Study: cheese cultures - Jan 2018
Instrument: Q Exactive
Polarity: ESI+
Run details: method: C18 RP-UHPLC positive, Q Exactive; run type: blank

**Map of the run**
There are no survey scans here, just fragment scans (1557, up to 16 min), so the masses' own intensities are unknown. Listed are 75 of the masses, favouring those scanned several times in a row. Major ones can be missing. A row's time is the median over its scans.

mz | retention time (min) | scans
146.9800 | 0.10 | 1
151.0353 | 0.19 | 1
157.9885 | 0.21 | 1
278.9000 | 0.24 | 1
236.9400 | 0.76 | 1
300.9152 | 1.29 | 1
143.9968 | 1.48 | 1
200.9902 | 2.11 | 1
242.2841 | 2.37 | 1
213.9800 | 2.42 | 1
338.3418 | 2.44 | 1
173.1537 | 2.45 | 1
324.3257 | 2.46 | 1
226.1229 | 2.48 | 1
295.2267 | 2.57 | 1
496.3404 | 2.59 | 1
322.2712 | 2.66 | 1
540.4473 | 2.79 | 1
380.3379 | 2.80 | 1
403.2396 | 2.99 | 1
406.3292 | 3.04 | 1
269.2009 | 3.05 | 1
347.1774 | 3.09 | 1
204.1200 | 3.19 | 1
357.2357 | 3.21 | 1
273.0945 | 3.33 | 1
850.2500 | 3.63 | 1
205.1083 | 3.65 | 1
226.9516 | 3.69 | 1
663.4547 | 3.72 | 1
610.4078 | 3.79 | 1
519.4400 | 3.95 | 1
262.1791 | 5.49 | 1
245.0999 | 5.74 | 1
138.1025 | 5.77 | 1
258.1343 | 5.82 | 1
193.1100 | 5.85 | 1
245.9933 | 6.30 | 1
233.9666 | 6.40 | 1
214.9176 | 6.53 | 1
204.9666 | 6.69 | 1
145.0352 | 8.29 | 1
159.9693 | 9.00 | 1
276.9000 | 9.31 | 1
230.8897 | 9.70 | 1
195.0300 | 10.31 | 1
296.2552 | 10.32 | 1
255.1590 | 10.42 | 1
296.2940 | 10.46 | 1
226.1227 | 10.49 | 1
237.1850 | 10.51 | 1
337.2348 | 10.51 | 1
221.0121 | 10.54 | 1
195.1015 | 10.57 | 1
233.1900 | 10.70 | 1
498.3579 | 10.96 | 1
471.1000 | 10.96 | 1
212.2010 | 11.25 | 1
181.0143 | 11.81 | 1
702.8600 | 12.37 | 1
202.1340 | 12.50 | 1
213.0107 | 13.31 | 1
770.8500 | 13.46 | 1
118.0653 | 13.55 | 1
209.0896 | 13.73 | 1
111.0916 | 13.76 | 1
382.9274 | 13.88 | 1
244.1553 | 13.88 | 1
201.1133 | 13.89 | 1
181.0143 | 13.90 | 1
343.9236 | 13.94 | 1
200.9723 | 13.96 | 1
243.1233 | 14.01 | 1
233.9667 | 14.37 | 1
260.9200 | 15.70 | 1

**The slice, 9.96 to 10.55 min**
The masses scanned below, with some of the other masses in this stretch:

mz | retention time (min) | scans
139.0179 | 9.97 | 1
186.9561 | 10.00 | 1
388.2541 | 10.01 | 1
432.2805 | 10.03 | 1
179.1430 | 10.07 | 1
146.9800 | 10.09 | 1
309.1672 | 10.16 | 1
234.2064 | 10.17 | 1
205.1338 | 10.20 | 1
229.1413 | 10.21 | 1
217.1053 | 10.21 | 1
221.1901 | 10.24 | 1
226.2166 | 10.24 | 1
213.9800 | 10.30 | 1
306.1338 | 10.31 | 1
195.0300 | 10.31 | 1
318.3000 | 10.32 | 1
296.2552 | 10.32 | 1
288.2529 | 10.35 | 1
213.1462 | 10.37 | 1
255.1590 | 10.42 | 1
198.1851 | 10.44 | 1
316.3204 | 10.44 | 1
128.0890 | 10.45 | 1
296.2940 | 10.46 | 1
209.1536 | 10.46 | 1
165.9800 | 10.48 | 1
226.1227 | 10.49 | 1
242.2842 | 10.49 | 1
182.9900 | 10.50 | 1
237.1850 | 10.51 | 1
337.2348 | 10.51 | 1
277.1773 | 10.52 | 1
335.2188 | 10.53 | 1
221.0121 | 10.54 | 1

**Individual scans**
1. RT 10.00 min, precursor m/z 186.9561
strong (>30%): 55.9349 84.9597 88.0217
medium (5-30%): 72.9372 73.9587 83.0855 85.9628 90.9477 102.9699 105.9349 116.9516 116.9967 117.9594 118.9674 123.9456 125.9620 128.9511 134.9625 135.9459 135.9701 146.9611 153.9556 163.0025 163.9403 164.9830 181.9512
Likely inorganic or metal-containing ion. Estimated probability 0.80.

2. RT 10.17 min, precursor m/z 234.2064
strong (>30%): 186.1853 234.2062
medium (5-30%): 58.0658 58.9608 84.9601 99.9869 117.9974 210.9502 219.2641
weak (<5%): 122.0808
Unassigned.

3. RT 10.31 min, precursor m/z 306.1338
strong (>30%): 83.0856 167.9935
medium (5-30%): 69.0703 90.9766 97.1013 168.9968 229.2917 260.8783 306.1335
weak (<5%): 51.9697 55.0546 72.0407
Tentative composition C17H24NS2+. Estimated probability 0.51.
Peak formulas, by exact mass: 55.0546: C4H7+; 69.0703: C5H9+; 83.0856: C6H11+; 97.1013: C7H13+; 167.9935: C7H6NS2+; 306.1335: C17H24NS2+ precursor

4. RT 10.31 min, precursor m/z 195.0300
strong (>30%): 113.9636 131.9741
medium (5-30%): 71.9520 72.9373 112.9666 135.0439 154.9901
Likely inorganic or metal-containing ion. Estimated probability 0.80.

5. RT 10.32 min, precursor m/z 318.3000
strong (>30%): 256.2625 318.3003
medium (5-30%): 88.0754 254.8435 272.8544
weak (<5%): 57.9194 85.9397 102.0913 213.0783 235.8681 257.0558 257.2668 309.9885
C18H40NO3+; most likely C18H39NO3 as [M+H]+. No structure assigned. Estimated probability 0.81. Likely class: Organonitrogen compounds.
Peak formulas, by exact mass: 88.0754: C4H10NO+; 102.0913: C5H12NO+; 256.2625: C16H34NO+ (C2H6O2 lost); 318.3003: C18H40NO3+ precursor

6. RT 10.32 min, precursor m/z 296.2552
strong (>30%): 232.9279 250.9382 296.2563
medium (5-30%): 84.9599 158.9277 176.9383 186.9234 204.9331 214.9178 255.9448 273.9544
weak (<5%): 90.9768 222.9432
Likely inorganic or metal-containing ion. Estimated probability 0.80.

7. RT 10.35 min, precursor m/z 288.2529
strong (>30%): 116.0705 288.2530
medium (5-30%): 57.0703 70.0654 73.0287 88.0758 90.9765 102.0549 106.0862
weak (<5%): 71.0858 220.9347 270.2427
Likely 2-(dodecylamino)-3-hydroxybutanoic acid, CCCCCCCCCCCCNC(C(=O)O)C(C)O or a close isomer (C16H33NO3, [M+H]+). Estimated probability 0.77.
Peak formulas, by exact mass: 57.0703: C4H9+; 70.0654: C4H8N+; 71.0858: C5H11+; 73.0287: C3H5O2+; 88.0758: C4H10NO+; 102.0549: C4H8NO2+; 106.0862: C4H12NO2+; 116.0705: C5H10NO2+; 270.2427: C16H32NO2+ (H2O lost); 288.2530: C16H34NO3+ precursor
Structure candidates for C16H33NO3 [M+H]+, most likely first: 2-(dodecylamino)-3-hydroxybutanoic acid, CCCCCCCCCCCCNC(C(=O)O)C(C)O, p=0.17; 3-[2-hydroxydodecyl(methyl)amino]propanoic acid, CCCCCCCCCCC(O)CN(C)CCC(=O)O, p=0.06; not listed, p=0.77

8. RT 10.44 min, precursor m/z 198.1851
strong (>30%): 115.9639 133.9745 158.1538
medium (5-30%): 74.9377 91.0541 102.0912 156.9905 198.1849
Tentative composition C12H24NO+. The call may need more than this one scan. Estimated probability 0.71.
Peak formulas, by exact mass: 91.0541: C7H7+; 102.0912: C5H12NO+ (C7H12 lost); 158.1538: C9H20NO+ (C3H4 lost); 198.1849: C12H24NO+ precursor

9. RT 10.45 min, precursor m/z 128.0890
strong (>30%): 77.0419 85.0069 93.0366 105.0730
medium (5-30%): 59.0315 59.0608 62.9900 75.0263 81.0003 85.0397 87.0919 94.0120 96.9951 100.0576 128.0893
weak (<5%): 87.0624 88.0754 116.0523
No annotation.

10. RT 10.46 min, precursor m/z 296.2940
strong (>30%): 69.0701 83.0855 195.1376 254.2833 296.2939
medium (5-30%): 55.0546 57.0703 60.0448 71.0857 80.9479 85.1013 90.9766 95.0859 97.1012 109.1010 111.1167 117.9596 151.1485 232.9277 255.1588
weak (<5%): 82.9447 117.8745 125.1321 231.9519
Tentative composition C19H38NO+. Estimated probability 0.51.
Peak formulas, by exact mass: 55.0546: C4H7+; 57.0703: C4H9+; 60.0448: C2H6NO+; 69.0701: C5H9+; 71.0857: C5H11+; 83.0855: C6H11+; 85.1013: C6H13+; 95.0859: C7H11+; 97.1012: C7H13+; 109.1010: C8H13+; 111.1167: C8H15+; 125.1321: C9H17+; 151.1485: C11H19+; 254.2833: C17H36N+ (C2H2O lost); 296.2939: C19H38NO+ precursor

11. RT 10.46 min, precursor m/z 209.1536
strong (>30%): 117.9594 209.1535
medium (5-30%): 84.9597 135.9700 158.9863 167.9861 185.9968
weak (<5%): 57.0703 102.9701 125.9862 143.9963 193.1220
Tentative composition C13H21O2+. The call may need more than this one scan. Much of the strong signal is not assigned to this ion.

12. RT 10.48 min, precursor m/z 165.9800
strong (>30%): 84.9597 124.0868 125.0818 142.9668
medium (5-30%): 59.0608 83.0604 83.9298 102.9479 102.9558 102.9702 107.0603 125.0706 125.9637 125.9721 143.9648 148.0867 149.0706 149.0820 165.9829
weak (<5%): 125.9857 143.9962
Not annotated.

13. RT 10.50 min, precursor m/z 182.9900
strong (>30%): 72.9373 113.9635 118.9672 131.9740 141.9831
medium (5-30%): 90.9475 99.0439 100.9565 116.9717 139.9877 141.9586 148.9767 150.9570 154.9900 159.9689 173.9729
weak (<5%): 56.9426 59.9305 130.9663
Likely inorganic or metal-containing ion. Estimated probability 0.80.

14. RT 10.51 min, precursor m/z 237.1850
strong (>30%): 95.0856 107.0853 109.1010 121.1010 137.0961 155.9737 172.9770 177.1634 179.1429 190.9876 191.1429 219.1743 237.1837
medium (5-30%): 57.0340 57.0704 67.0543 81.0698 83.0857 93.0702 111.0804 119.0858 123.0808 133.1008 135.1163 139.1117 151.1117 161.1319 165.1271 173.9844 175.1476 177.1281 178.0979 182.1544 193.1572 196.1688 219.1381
Composition C15H25O2+; not identified further. Estimated probability 1.00.
Peak formulas, by exact mass: 57.0340: C3H5O+; 57.0704: C4H9+; 67.0543: C5H7+; 81.0698: C6H9+; 83.0857: C6H11+; 93.0702: C7H9+; 95.0856: C7H11+; 107.0853: C8H11+; 109.1010: C8H13+; 111.0804: C7H11O+; 119.0858: C9H11+; 121.1010: C9H13+; 123.0808: C8H11O+; 133.1008: C10H13+; 135.1163: C10H15+; 137.0961: C9H13O+; 139.1117: C9H15O+ (C6H10O lost); 151.1117: C10H15O+ (C5H10O lost); 161.1319: C12H17+ (C3H8O2 lost); 165.1271: C11H17O+ (C4H8O lost); 175.1476: C13H19+ (C2H6O2 lost); 177.1281: C12H17O+ (C3H8O lost); 177.1634: C13H21+ (C2H4O2 lost); 179.1429: C12H19O+ (C3H6O lost); 191.1429: C13H19O+ (C2H6O lost); 219.1743: C15H23O+ (H2O lost); 237.1837: C15H25O2+ precursor

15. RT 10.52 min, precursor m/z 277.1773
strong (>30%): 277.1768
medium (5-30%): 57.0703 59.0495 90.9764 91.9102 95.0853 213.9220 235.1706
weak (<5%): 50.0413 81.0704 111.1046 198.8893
Tentative composition C15H26NaO3+.

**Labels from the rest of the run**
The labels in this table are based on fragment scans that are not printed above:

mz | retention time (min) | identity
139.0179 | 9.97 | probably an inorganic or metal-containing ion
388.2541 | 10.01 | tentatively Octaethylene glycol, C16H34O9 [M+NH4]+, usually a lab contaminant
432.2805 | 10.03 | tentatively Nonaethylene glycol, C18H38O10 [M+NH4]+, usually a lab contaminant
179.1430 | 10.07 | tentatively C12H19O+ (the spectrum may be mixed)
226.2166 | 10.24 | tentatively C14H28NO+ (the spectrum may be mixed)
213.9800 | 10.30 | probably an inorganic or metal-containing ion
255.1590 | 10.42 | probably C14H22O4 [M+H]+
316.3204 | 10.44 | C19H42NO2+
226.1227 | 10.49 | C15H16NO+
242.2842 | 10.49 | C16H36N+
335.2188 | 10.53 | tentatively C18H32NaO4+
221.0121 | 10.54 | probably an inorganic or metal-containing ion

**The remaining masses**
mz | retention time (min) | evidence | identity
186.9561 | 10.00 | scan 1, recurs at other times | probably an inorganic or metal-containing ion (perhaps background, or a peak's tail)
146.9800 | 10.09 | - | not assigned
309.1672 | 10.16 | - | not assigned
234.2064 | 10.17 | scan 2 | not assigned
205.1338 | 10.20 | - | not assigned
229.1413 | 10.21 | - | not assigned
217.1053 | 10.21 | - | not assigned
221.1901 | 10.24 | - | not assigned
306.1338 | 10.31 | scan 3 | tentatively C17H24NS2+
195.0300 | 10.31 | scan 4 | probably an inorganic or metal-containing ion
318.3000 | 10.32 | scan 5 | probably C18H39NO3 [M+H]+
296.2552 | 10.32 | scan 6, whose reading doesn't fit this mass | not assigned
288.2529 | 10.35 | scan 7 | likely 2-(dodecylamino)-3-hydroxybutanoic acid or an isomer, C16H33NO3 [M+H]+
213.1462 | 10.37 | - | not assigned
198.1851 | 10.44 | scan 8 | tentatively C12H24NO+
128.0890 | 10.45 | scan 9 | not assigned
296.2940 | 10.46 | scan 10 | tentatively C19H38NO+
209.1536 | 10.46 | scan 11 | tentatively C13H21O2+ (the spectrum may be mixed)
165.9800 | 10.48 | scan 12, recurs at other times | not assigned (perhaps background, or a peak's tail)
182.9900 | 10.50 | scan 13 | probably an inorganic or metal-containing ion
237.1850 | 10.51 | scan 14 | C15H25O2+
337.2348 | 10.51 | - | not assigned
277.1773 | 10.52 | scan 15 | tentatively C15H26NaO3+